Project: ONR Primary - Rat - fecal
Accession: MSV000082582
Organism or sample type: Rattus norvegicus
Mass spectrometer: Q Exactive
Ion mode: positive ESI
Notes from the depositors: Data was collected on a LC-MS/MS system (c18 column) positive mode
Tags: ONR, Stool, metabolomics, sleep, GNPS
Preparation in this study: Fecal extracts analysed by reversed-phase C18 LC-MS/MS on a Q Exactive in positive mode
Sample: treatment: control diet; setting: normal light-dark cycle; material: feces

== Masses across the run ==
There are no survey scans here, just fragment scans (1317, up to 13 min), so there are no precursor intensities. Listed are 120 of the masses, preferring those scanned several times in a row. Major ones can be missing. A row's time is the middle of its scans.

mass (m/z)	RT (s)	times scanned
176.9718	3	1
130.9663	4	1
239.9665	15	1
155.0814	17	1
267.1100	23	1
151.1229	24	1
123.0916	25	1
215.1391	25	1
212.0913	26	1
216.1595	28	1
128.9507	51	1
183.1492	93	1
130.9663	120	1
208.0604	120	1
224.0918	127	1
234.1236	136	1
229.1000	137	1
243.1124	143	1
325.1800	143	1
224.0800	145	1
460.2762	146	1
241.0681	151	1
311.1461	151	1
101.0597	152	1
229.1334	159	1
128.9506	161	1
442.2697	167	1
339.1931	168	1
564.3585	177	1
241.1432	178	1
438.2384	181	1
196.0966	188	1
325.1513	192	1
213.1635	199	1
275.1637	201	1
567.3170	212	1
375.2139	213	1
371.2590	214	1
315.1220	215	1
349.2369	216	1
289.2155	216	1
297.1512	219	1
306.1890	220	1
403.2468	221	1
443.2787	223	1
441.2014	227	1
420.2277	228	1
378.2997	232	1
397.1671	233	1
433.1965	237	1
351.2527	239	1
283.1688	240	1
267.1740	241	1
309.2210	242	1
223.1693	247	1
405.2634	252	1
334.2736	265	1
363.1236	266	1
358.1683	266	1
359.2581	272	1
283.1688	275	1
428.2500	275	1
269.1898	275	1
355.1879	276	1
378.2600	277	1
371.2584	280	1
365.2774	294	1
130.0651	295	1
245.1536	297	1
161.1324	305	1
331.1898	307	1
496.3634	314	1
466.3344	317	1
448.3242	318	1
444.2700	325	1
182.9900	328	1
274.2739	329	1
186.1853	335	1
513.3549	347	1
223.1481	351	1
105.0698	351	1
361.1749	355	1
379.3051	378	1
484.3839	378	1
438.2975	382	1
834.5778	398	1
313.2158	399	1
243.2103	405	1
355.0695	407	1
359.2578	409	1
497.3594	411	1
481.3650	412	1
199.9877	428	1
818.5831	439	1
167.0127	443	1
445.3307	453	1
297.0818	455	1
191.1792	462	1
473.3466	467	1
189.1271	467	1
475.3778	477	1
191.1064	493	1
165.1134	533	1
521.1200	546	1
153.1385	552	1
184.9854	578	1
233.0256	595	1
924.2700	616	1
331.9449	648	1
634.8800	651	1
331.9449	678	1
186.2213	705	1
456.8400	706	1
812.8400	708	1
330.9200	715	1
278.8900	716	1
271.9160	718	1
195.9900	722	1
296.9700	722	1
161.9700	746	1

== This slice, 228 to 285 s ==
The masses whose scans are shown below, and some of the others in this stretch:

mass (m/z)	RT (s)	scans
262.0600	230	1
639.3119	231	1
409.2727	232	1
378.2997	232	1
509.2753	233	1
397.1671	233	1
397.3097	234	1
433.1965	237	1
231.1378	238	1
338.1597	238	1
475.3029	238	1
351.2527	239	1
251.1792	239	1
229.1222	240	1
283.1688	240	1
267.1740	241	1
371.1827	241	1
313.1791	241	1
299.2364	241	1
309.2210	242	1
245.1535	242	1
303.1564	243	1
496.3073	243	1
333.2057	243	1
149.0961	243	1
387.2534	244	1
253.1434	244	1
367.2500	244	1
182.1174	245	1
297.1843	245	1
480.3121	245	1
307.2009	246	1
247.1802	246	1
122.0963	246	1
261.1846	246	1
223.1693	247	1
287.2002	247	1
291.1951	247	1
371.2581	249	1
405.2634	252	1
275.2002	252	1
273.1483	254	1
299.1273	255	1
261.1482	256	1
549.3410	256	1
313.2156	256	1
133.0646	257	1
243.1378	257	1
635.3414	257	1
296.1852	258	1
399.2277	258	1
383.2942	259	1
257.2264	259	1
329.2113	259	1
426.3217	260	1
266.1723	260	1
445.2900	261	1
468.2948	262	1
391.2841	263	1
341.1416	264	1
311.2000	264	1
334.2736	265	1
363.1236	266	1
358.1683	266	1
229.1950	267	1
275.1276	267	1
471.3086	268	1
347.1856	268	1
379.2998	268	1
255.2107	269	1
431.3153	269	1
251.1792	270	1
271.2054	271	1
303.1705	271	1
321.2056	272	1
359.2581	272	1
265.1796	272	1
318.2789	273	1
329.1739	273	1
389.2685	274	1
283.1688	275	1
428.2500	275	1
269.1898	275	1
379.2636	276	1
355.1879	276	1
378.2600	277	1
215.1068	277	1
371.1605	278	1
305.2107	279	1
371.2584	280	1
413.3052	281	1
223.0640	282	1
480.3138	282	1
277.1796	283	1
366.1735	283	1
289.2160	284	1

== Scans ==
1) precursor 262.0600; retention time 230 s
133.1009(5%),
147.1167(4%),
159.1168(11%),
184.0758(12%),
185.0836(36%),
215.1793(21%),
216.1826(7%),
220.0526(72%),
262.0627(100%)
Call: Likely formula C14H12ClNO2 ([M+H]+, ion C14H13ClNO2+). Confidence 0.73.
Peak assignments: m/z 184.0758 C12H10NO+ loss of C2H3ClO; m/z 185.0836 C12H11NO+•; m/z 220.0526 C12H11ClNO+ loss of C2H2O; m/z 262.0627 C14H13ClNO2+ (precursor)

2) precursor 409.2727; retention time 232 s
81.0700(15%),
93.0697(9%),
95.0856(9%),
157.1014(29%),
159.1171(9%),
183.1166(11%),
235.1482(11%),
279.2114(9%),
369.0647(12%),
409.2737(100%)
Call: Tentative composition C27H37O3+. Confidence 0.70.
Peak assignments: m/z 81.0700 C6H9+; m/z 93.0697 C7H9+; m/z 95.0856 C7H11+; m/z 157.1014 C12H13+; m/z 159.1171 C12H15+; m/z 183.1166 C14H15+; m/z 235.1482 C18H19+ loss of C9H18O3; m/z 279.2114 C21H27+ loss of C6H10O3; m/z 409.2737 C27H37O3+ (precursor)

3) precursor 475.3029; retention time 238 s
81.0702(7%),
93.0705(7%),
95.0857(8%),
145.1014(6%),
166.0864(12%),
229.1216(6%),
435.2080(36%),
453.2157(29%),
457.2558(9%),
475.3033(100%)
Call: By mass alone: 145.1014 C11H13+, 95.0857 C7H11+, 93.0705 C7H9+, 81.0702 C6H9+.

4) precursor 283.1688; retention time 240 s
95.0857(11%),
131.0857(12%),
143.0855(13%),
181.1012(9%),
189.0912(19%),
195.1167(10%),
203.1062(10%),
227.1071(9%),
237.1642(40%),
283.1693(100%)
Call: Ion formula C19H23O2+; adduct and structure open. Possibly formed in the source. Confidence 0.90.
Peak assignments: m/z 95.0857 C7H11+ loss of C12H12O2; m/z 131.0857 C10H11+ loss of C9H12O2; m/z 143.0855 C11H11+ loss of C8H12O2; m/z 181.1012 C14H13+ loss of C5H10O2; m/z 189.0912 C12H13O2+ loss of C7H10; m/z 195.1167 C15H15+ loss of C4H8O2; m/z 203.1062 C13H15O2+ loss of C6H8; m/z 227.1071 C15H15O2+ loss of C4H8; m/z 237.1642 C18H21+ loss of CH2O2; m/z 283.1693 C19H23O2+ (precursor)

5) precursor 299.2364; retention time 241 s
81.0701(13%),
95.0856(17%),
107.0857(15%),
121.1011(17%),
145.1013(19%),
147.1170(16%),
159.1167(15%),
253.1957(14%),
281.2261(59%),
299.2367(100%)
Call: Ion formula C21H31O+; adduct and structure open. Confidence 1.00. Class: Steroids and steroid derivatives.
Peak assignments: m/z 81.0701 C6H9+; m/z 95.0856 C7H11+; m/z 107.0857 C8H11+ loss of C13H20O; m/z 121.1011 C9H13+ loss of C12H18O; m/z 145.1013 C11H13+ loss of C10H18O; m/z 147.1170 C11H15+ loss of C10H16O; m/z 159.1167 C12H15+ loss of C9H16O; m/z 253.1957 C19H25+ loss of C2H6O; m/z 281.2261 C21H29+ loss of H2O; m/z 299.2367 C21H31O+ (precursor)
Ranked candidates for C21H32O2 [M+H-H2O]+: 0.25 5beta-pregnan-3,20-dione, CC(=O)C1CCC2C3CCC4CC(=O)CCC4(C)C3CCC12C; 0.04 C=C1CCC2C3CCC4CC(C)(O)CCC4(C=O)C3CCC12C; 0.71 not listed

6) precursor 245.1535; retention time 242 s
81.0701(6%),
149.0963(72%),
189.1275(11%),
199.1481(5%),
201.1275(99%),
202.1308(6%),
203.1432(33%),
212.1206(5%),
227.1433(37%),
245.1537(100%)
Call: Ion formula C16H21O2+; adduct and structure open. Confidence 1.00. Class: Benzopyrans.
Peak assignments: m/z 81.0701 C6H9+ loss of C10H12O2; m/z 149.0963 C10H13O+ loss of C6H8O; m/z 189.1275 C13H17O+ loss of C3H4O; m/z 199.1481 C15H19+ loss of CH2O2; m/z 201.1275 C14H17O+ loss of C2H4O; m/z 203.1432 C14H19O+ loss of C2H2O; m/z 227.1433 C16H19O+ loss of H2O; m/z 245.1537 C16H21O2+ (precursor)

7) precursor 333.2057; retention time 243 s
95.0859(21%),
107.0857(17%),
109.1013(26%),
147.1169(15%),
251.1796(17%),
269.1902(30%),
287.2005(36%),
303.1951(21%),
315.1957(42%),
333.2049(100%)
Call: Ion formula C20H29O4+; adduct and structure open. Confidence 1.00.
Peak assignments: m/z 95.0859 C7H11+; m/z 107.0857 C8H11+; m/z 109.1013 C8H13+; m/z 147.1169 C11H15+ loss of C9H14O4; m/z 251.1796 C19H23+; m/z 269.1902 C19H25O+ loss of CH2O2 + H2O; m/z 287.2005 C19H27O2+ loss of CH2O2; m/z 303.1951 C19H27O3+ loss of CH2O; m/z 315.1957 C20H27O3+ loss of H2O; m/z 333.2049 C20H29O4+ (precursor)

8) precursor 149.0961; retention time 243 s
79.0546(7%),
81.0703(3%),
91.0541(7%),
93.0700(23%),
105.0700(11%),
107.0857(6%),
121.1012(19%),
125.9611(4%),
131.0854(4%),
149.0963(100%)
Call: Ion formula C10H13O+; adduct and structure open. Confidence 1.00.
Peak assignments: m/z 79.0546 C6H7+ loss of C4H6O; m/z 81.0703 C6H9+ loss of C4H4O; m/z 91.0541 C7H7+ loss of C3H6O; m/z 93.0700 C7H9+ loss of C3H4O; m/z 105.0700 C8H9+ loss of C2H4O; m/z 107.0857 C8H11+ loss of C2H2O; m/z 121.1012 C9H13+ loss of CO; m/z 131.0854 C10H11+ loss of H2O; m/z 149.0963 C10H13O+ (precursor)

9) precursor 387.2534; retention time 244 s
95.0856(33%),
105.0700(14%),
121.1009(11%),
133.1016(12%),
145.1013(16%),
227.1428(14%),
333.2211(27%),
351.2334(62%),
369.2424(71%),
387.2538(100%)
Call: Ion formula C24H35O4+; adduct and structure open. Confidence 1.00. Class: Steroids and steroid derivatives.
Peak assignments: m/z 95.0856 C7H11+; m/z 105.0700 C8H9+; m/z 121.1009 C9H13+; m/z 133.1016 C10H13+; m/z 145.1013 C11H13+; m/z 227.1428 C16H19O+ loss of C8H16O3; m/z 333.2211 C24H29O+ loss of 3 H2O; m/z 351.2334 C24H31O2+ loss of 2 H2O; m/z 369.2424 C24H33O3+ loss of H2O; m/z 387.2538 C24H35O4+ (precursor)

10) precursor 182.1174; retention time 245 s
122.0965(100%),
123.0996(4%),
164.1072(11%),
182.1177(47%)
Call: Ion formula C10H16NO2+; adduct and structure open. Confidence 1.00.
Peak assignments: m/z 122.0965 C8H12N+ loss of C2H4O2; m/z 164.1072 C10H14NO+ loss of H2O; m/z 182.1177 C10H16NO2+ (precursor)

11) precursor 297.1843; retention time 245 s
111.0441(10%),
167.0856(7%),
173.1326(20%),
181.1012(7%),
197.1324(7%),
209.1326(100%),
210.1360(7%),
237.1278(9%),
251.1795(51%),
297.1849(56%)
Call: Ion formula C20H25O2+; adduct and structure open. Confidence 1.00.
Peak assignments: m/z 111.0441 C6H7O2+ loss of C14H18; m/z 167.0856 C13H11+ loss of C7H14O2; m/z 173.1326 C13H17+ loss of C7H8O2; m/z 181.1012 C14H13+ loss of C6H12O2; m/z 197.1324 C15H17+ loss of C5H8O2; m/z 209.1326 C16H17+ loss of C4H8O2; m/z 237.1278 C17H17O+ loss of C3H8O; m/z 251.1795 C19H23+ loss of CH2O2; m/z 297.1849 C20H25O2+ (precursor)

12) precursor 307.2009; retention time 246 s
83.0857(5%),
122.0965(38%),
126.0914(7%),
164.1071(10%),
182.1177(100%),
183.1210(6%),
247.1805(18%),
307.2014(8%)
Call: Tentative composition C17H27N2O3+. Confidence 0.51.
Peak assignments: m/z 83.0857 C6H11+; m/z 122.0965 C8H12N+ loss of C9H15NO3; m/z 126.0914 C7H12NO+ loss of C10H15NO2; m/z 164.1071 C10H14NO+ loss of C7H13NO2; m/z 182.1177 C10H16NO2+ loss of C7H11NO; m/z 247.1805 C15H23N2O+ loss of C2H4O2; m/z 307.2014 C17H27N2O3+ (precursor)

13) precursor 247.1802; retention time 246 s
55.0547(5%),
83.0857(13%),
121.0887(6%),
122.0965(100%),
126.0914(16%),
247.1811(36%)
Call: Ion formula C15H23N2O+; adduct and structure open. Confidence 0.98.
Peak assignments: m/z 55.0547 C4H7+ loss of C11H16N2O; m/z 83.0857 C6H11+ loss of C9H12N2O; m/z 122.0965 C8H12N+ loss of C7H11NO; m/z 126.0914 C7H12NO+ loss of C8H11N; m/z 247.1811 C15H23N2O+ (precursor)

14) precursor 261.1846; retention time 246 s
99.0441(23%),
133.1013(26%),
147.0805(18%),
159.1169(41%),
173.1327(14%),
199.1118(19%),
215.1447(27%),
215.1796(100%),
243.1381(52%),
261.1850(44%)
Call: Likely formula C17H24O2 ([M+H]+, ion C17H25O2+). Confidence 0.91.
Peak assignments: m/z 99.0441 C5H7O2+ loss of C12H18; m/z 133.1013 C10H13+ loss of C7H12O2; m/z 147.0805 C10H11O+ loss of C7H14O; m/z 159.1169 C12H15+ loss of C5H10O2; m/z 173.1327 C13H17+ loss of C4H8O2; m/z 199.1118 C14H15O+; m/z 215.1796 C16H23+ loss of CH2O2; m/z 261.1850 C17H25O2+ (precursor)

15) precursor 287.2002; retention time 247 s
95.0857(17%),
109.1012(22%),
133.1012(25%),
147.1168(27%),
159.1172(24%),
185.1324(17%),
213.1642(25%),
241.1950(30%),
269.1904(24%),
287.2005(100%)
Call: Ion formula C19H27O2+; adduct and structure open. Confidence 0.99.
Peak assignments: m/z 95.0857 C7H11+ loss of C12H16O2; m/z 109.1012 C8H13+ loss of C11H14O2; m/z 133.1012 C10H13+ loss of C9H14O2; m/z 147.1168 C11H15+ loss of C8H12O2; m/z 159.1172 C12H15+ loss of C7H12O2; m/z 185.1324 C14H17+ loss of C5H10O2; m/z 213.1642 C16H21+ loss of C3H6O2; m/z 241.1950 C18H25+ loss of CH2O2; m/z 269.1904 C19H25O+ loss of H2O; m/z 287.2005 C19H27O2+ (precursor)

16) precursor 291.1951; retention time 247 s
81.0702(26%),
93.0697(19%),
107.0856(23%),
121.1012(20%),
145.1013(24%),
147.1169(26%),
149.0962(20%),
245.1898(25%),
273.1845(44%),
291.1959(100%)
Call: Ion formula C18H27O3+; adduct and structure open. Confidence 1.00.
Peak assignments: m/z 81.0702 C6H9+; m/z 93.0697 C7H9+ loss of C11H18O3; m/z 107.0856 C8H11+ loss of C10H16O3; m/z 121.1012 C9H13+ loss of C9H14O3; m/z 145.1013 C11H13+ loss of C7H14O3; m/z 147.1169 C11H15+ loss of C7H12O3; m/z 149.0962 C10H13O+ loss of C8H14O2; m/z 245.1898 C17H25O+ loss of CH2O2; m/z 273.1845 C18H25O2+ loss of H2O; m/z 291.1959 C18H27O3+ (precursor)

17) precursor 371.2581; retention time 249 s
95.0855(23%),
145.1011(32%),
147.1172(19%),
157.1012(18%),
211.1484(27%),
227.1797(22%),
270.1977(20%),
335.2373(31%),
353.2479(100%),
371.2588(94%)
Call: Ion formula C24H35O3+; adduct and structure open. Confidence 1.00. Class: Steroids and steroid derivatives.
Peak assignments: m/z 95.0855 C7H11+; m/z 145.1011 C11H13+; m/z 147.1172 C11H15+; m/z 157.1012 C12H13+; m/z 211.1484 C16H19+ loss of C8H16O3; m/z 227.1797 C17H23+ loss of C7H12O3; m/z 270.1977 C19H26O+•; m/z 335.2373 C24H31O+ loss of 2 H2O; m/z 353.2479 C24H33O2+ loss of H2O; m/z 371.2588 C24H35O3+ (precursor)

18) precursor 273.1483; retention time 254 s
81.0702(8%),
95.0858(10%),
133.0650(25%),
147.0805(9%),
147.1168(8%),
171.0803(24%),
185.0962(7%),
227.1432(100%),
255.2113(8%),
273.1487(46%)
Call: Ion formula C17H21O3+; adduct and structure open. Confidence 1.00.
Peak assignments: m/z 81.0702 C6H9+ loss of C11H12O3; m/z 95.0858 C7H11+ loss of C10H10O3; m/z 133.0650 C9H9O+ loss of C8H12O2; m/z 147.0805 C10H11O+ loss of C7H10O2; m/z 147.1168 C11H15+ loss of C6H6O3; m/z 171.0803 C12H11O+ loss of C5H10O2; m/z 185.0962 C13H13O+ loss of C4H8O2; m/z 227.1432 C16H19O+ loss of CH2O2; m/z 273.1487 C17H21O3+ (precursor)

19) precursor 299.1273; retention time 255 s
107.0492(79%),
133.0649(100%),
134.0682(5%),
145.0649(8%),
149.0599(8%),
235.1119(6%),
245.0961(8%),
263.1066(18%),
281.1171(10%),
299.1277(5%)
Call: [M+H]+, C18H18O4, O=C1OCC(Cc2cccc(O)c2)C1Cc1cccc(O)c1, Enterolactone [level 2]. Class: Lignans, neolignans and related compounds > Furanoid lignans.
Peak assignments: m/z 107.0492 C7H7O+ loss of C11H12O3; m/z 133.0649 C9H9O+ loss of C9H10O3; m/z 145.0649 C10H9O+ loss of C8H10O3; m/z 149.0599 C9H9O2+ loss of C9H10O2; m/z 235.1119 C17H15O+ loss of CH2O2 + H2O; m/z 245.0961 C18H13O+ loss of 3 H2O; m/z 263.1066 C18H15O2+ loss of 2 H2O; m/z 281.1171 C18H17O3+ loss of H2O; m/z 299.1277 C18H19O4+ (precursor)

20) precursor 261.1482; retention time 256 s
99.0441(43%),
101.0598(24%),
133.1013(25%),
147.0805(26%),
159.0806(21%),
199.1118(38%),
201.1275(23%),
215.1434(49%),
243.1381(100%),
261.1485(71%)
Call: Ion formula C16H21O3+; adduct and structure open. Confidence 1.00.
Peak assignments: m/z 99.0441 C5H7O2+ loss of C11H14O; m/z 101.0598 C5H9O2+ loss of C11H12O; m/z 133.1013 C10H13+ loss of C6H8O3; m/z 147.0805 C10H11O+ loss of C6H10O2; m/z 159.0806 C11H11O+ loss of C5H10O2; m/z 199.1118 C14H15O+ loss of C2H6O2; m/z 201.1275 C14H17O+ loss of C2H4O2; m/z 215.1434 C15H19O+ loss of CH2O2; m/z 243.1381 C16H19O2+ loss of H2O; m/z 261.1485 C16H21O3+ (precursor)

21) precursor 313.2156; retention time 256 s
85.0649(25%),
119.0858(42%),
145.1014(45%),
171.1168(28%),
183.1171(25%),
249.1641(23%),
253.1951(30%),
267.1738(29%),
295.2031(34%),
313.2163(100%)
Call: Ion formula C21H29O2+; adduct and structure open. Confidence 1.00.
Peak assignments: m/z 85.0649 C5H9O+; m/z 119.0858 C9H11+ loss of C12H18O2; m/z 145.1014 C11H13+ loss of C10H16O2; m/z 171.1168 C13H15+ loss of C8H14O2; m/z 183.1171 C14H15+ loss of C7H14O2; m/z 249.1641 C19H21+; m/z 253.1951 C19H25+ loss of C2H4O2; m/z 267.1738 C19H23O+ loss of C2H6O; m/z 313.2163 C21H29O2+ (precursor)
Ranked candidates: 0.08 dydrogesterone, CC(=O)C1CCC2C3C=CC4=CC(=O)CCC4(C)C3CCC12C as [M+H]+; 0.03 CC(=O)C1CCC2C3C=CC4=CC(O)CCC4(C)C3CC(O)C12C as [M+H-H2O]+; 0.89 not listed

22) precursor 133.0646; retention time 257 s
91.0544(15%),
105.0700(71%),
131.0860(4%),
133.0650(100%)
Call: Ion formula C9H9O+; adduct and structure open. Confidence 1.00.
Peak assignments: m/z 91.0544 C7H7+ loss of C2H2O; m/z 105.0700 C8H9+ loss of CO; m/z 133.0650 C9H9O+ (precursor)

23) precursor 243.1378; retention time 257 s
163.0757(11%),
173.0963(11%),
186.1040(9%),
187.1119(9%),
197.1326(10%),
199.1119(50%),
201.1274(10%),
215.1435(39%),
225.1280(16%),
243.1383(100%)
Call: Ion formula C16H19O2+; adduct and structure open. Confidence 1.00.
Peak assignments: m/z 163.0757 C10H11O2+ loss of C6H8; m/z 173.0963 C12H13O+ loss of C4H6O; m/z 186.1040 C13H14O+•; m/z 187.1119 C13H15O+ loss of C3H4O; m/z 197.1326 C15H17+ loss of CH2O2; m/z 199.1119 C14H15O+ loss of C2H4O; m/z 201.1274 C14H17O+ loss of C2H2O; m/z 215.1435 C15H19O+ loss of CO; m/z 225.1280 C16H17O+ loss of H2O; m/z 243.1383 C16H19O2+ (precursor)

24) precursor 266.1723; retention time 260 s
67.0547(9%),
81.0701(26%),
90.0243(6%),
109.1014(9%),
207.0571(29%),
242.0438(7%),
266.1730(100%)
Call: Tentative composition C13H25NNaO3+. Another ion of the same compound would help confirm this. Confidence 0.83.
Peak assignments: m/z 67.0547 C5H7+ loss of C8H18NNaO3; m/z 81.0701 C6H9+ loss of C7H16NNaO3; m/z 109.1014 C8H13+ loss of C5H12NNaO3; m/z 266.1730 C13H25NNaO3+ (precursor)

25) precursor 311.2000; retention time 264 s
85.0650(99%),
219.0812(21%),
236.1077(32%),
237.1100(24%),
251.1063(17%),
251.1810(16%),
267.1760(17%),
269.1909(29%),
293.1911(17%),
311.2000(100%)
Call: Ion formula C21H27O2+; adduct and structure open. A better scan would help confirm this. Confidence 0.98.
Peak assignments: m/z 85.0650 C5H9O+; m/z 269.1909 C19H25O+ loss of C2H2O; m/z 293.1911 C21H25O+ loss of H2O; m/z 311.2000 C21H27O2+ (precursor)

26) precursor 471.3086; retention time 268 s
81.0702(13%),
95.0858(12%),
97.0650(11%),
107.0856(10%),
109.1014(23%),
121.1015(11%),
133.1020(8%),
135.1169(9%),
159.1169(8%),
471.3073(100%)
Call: C27H44NaO5+ fits the precursor's mass; [M+Na]+ of C27H44O5. Structure not assigned.
Peak assignments: m/z 81.0702 C6H9+; m/z 95.0858 C7H11+; m/z 97.0650 C6H9O+; m/z 107.0856 C8H11+; m/z 109.1014 C8H13+; m/z 121.1015 C9H13+; m/z 133.1020 C10H13+; m/z 135.1169 C10H15+; m/z 159.1169 C12H15+; m/z 471.3073 C27H44NaO5+ (precursor)

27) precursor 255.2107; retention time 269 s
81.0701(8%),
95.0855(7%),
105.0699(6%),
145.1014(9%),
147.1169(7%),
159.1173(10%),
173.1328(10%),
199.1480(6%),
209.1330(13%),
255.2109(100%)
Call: Ion formula C19H27+; adduct and structure open. Confidence 1.00.
Peak assignments: m/z 81.0701 C6H9+ loss of C13H18; m/z 95.0855 C7H11+ loss of C12H16; m/z 105.0699 C8H9+ loss of C11H18; m/z 145.1014 C11H13+ loss of C8H14; m/z 147.1169 C11H15+ loss of C8H12; m/z 159.1173 C12H15+ loss of C7H12; m/z 173.1328 C13H17+ loss of C6H10; m/z 199.1480 C15H19+ loss of C4H8; m/z 255.2109 C19H27+ (precursor)

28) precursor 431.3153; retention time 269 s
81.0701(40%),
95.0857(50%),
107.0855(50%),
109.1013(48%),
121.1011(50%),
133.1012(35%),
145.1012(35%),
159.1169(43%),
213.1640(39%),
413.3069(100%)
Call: Ion formula C27H43O4+; adduct and structure open. Confidence 1.00. Class: Steroids and steroid derivatives.
Peak assignments: m/z 81.0701 C6H9+; m/z 95.0857 C7H11+; m/z 107.0855 C8H11+; m/z 109.1013 C8H13+; m/z 121.1011 C9H13+; m/z 133.1012 C10H13+; m/z 145.1012 C11H13+; m/z 159.1169 C12H15+; m/z 213.1640 C16H21+; m/z 413.3069 C27H41O3+ loss of H2O

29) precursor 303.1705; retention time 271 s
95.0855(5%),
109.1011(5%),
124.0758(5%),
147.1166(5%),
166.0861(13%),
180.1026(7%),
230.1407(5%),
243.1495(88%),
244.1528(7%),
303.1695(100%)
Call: Ion formula C17H23N2O3+; adduct and structure open. Confidence 0.94. Class: Tetrapyrroles and derivatives.
Peak assignments: m/z 95.0855 C7H11+; m/z 109.1011 C8H13+ loss of C9H10N2O3; m/z 124.0758 C7H10NO+ loss of C10H13NO2; m/z 147.1166 C11H15+ loss of C6H8N2O3; m/z 166.0861 C9H12NO2+ loss of C8H11NO; m/z 180.1026 C10H14NO2+ loss of C7H9NO; m/z 243.1495 C15H19N2O+ loss of C2H4O2; m/z 303.1695 C17H23N2O3+ (precursor)

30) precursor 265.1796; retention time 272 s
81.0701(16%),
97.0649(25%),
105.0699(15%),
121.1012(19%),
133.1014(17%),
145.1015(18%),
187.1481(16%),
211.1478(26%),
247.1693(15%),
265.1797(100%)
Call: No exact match. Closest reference: FA 18:2;O3 ([M+H-2H2O]+ 293.2111), shifted by -28.0313 (-C2H4). That gives C16H25O3+. The link is tentative.
Peak assignments: m/z 81.0701 C6H9+ loss of C10H16O3; m/z 97.0649 C6H9O+ loss of C10H16O2; m/z 105.0699 C8H9+ loss of C8H16O3; m/z 121.1012 C9H13+ loss of C7H12O3; m/z 133.1014 C10H13+ loss of C6H12O3; m/z 145.1015 C11H13+ loss of C5H12O3; m/z 211.1478 C16H19+ loss of 3 H2O; m/z 247.1693 C16H23O2+ loss of H2O; m/z 265.1797 C16H25O3+ (precursor)

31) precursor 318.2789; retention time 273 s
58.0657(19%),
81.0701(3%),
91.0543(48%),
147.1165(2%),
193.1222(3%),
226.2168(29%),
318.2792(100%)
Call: Likely formula C21H36NO ([M]+, ion C21H36NO+). Confidence 0.92. Class: Benzene and substituted derivatives.
Peak assignments: m/z 58.0657 C3H8N+; m/z 81.0701 C6H9+; m/z 91.0543 C7H7+; m/z 147.1165 C11H15+ loss of C10H21NO; m/z 226.2168 C14H28NO+ loss of C7H8; m/z 318.2792 C21H36NO+ (precursor)
Ranked candidates for C21H36NO [M]+: 0.23 CC(=O)CCCCCCCCCC[N+](C)(C)Cc1ccccc1 (in silico); 0.77 not listed

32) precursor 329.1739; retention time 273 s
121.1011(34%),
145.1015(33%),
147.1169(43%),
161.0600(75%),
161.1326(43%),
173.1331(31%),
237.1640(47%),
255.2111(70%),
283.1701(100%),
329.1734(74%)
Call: Ion formula C20H25O4+; adduct and structure open. Confidence 1.00.
Peak assignments: m/z 121.1011 C9H13+; m/z 145.1015 C11H13+ loss of C9H12O4; m/z 147.1169 C11H15+ loss of C9H10O4; m/z 161.0600 C10H9O2+ loss of C10H16O2; m/z 161.1326 C12H17+ loss of C8H8O4; m/z 173.1331 C13H17+ loss of C7H8O4; m/z 237.1640 C18H21+ loss of C2H4O4; m/z 283.1701 C19H23O2+ loss of CH2O2; m/z 329.1734 C20H25O4+ (precursor)

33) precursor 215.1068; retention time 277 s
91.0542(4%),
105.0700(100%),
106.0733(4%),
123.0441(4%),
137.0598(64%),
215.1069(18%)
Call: Ion formula C14H15O2+; adduct and structure open. Confidence 1.00. Class: Stilbenes.
Peak assignments: m/z 91.0542 C7H7+ loss of C7H8O2; m/z 105.0700 C8H9+ loss of C6H6O2; m/z 123.0441 C7H7O2+ loss of C7H8; m/z 137.0598 C8H9O2+ loss of C6H6; m/z 215.1069 C14H15O2+ (precursor)

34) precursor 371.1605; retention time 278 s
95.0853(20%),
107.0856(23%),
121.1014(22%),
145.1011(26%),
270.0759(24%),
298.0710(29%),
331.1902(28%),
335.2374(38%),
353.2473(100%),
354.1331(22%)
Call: By mass alone: 145.1011 C11H13+, 121.1014 C9H13+, 107.0856 C8H11+, 95.0853 C7H11+.

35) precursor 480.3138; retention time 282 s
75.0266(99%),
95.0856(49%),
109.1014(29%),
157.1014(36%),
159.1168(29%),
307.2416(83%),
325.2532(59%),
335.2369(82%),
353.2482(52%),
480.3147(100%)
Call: Likely formula C27H45NO4S ([M+H]+, ion C27H46NO4S+). Confidence 0.96. Class: Steroids and steroid derivatives.
Peak assignments: m/z 75.0266 C3H7S+; m/z 95.0856 C7H11+; m/z 109.1014 C8H13+; m/z 157.1014 C12H13+; m/z 159.1168 C12H15+; m/z 325.2532 C23H33O+; m/z 335.2369 C24H31O+; m/z 353.2482 C24H33O2+; m/z 480.3147 C27H46NO4S+ (precursor)
Ranked candidates for C27H45NO4S [M+H]+: 0.11 CSCCNC(=O)C=CC(C)C1CCC2C3C(O)C(O)C4CC(O)CCC4(C)C3CCC12C (in silico); 0.04 CSCCNC(=O)CC=C(C)C1CCC2C3C(O)CC4CC(O)CCC4(C)C3CC(O)C12C (in silico); 0.85 not listed

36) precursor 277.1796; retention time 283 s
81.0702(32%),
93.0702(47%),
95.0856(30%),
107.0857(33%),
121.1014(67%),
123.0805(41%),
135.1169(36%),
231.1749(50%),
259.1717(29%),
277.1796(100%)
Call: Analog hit: FA 18:2;O3 | [M+H-2H2O]+ | delta -16.0313 | -CH4. Ion formula C17H25O3+. The formula is firmer than the structure.
Peak assignments: m/z 81.0702 C6H9+ loss of C11H16O3; m/z 93.0702 C7H9+ loss of C10H16O3; m/z 95.0856 C7H11+ loss of C10H14O3; m/z 107.0857 C8H11+ loss of C9H14O3; m/z 121.1014 C9H13+ loss of C8H12O3; m/z 123.0805 C8H11O+ loss of C9H14O2; m/z 135.1169 C10H15+ loss of C7H10O3; m/z 231.1749 C16H23O+ loss of CH2O2; m/z 277.1796 C17H25O3+ (precursor)

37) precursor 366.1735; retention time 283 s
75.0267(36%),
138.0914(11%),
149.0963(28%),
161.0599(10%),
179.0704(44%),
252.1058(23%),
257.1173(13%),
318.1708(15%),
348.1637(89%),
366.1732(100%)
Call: Tentative composition C19H28NO4S+. Confidence 0.77.
Peak assignments: m/z 75.0267 C3H7S+; m/z 138.0914 C8H12NO+; m/z 149.0963 C10H13O+; m/z 161.0599 C10H9O2+; m/z 179.0704 C10H11O3+ loss of C9H17NOS; m/z 252.1058 C13H18NO2S+ loss of C6H10O2; m/z 257.1173 C16H17O3+; m/z 318.1708 C18H24NO4+ loss of CH4S; m/z 348.1637 C19H26NO3S+ loss of H2O; m/z 366.1732 C19H28NO4S+ (precursor)

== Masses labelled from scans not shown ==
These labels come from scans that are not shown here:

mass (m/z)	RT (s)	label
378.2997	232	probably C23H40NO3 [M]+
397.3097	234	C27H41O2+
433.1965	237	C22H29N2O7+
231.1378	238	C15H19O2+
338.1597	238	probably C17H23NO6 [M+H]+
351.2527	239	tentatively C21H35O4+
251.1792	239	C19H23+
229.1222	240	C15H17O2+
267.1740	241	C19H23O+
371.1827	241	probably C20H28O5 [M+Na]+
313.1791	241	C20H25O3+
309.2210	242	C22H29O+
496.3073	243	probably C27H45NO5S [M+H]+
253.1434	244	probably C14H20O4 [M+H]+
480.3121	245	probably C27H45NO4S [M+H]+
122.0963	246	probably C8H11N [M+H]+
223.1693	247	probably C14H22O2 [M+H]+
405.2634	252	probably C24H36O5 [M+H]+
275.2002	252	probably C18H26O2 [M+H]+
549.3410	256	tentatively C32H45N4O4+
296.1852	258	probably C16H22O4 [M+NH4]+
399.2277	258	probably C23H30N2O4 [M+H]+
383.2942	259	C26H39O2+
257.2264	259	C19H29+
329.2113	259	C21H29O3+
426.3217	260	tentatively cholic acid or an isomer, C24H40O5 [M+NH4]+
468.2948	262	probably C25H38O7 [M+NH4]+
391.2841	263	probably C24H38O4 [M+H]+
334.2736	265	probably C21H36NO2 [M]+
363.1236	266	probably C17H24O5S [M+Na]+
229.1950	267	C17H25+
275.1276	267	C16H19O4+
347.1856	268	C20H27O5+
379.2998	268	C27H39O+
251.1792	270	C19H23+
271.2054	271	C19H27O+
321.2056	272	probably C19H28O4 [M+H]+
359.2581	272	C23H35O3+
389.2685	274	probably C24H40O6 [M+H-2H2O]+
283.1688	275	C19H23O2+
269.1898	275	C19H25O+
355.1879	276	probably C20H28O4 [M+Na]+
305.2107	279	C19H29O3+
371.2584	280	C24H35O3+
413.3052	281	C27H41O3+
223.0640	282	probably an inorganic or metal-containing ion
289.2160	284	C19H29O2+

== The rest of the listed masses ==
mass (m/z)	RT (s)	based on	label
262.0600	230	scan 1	probably C14H12ClNO2 [M+H]+
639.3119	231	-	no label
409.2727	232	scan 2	tentatively C27H37O3+
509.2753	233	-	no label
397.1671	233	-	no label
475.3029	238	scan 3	no label
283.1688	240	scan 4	C19H23O2+
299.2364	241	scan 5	C21H31O+
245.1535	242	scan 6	C16H21O2+
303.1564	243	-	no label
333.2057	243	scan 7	C20H29O4+
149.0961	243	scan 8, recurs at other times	C10H13O+ (perhaps background, or a peak's tail)
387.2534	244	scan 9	C24H35O4+
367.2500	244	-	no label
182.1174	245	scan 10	C10H16NO2+
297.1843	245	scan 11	C20H25O2+
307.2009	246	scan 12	tentatively C17H27N2O3+
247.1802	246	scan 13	C15H23N2O+
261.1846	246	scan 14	probably C17H24O2 [M+H]+
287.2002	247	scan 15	C19H27O2+
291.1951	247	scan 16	C18H27O3+
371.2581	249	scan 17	C24H35O3+
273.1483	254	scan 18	C17H21O3+
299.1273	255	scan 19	putatively Enterolactone, C18H18O4 [M+H]+
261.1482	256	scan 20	C16H21O3+
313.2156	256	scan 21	C21H29O2+
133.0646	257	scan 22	C9H9O+
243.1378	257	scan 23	C16H19O2+
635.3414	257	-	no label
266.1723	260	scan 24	tentatively C13H25NNaO3+
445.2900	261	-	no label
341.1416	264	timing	probably [M+H]+ of the molecule that gives 363.1236 (C17H24O5S)
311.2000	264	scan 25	probably C21H27O2+
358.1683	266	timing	probably [M+NH4]+ of the molecule that gives 363.1236 (C17H24O5S)
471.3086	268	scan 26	probably C27H44O5 [M+Na]+
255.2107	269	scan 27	C19H27+
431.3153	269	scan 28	C27H43O4+
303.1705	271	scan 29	C17H23N2O3+
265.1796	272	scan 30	C16H25O3+
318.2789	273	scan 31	probably C21H36NO [M]+
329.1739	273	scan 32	C20H25O4+
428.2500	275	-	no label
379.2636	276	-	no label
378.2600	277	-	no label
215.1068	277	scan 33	C14H15O2+
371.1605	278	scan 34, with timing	probably [M+K]+ of the molecule that gives 355.1879 (C20H28O4)
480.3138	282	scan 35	probably C27H45NO4S [M+H]+
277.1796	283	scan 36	C17H25O3+
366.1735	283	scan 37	tentatively C19H28NO4S+

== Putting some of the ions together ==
- At 266 s, 3 masses probably come from one molecule, C17H24O5S: 363.1236 [M+Na]+, 341.1416 [M+H]+ and 358.1683 [M+NH4]+.
- At 276 s, 2 masses probably come from one molecule, C20H28O4: 355.1879 [M+Na]+ and 371.1605 [M+K]+.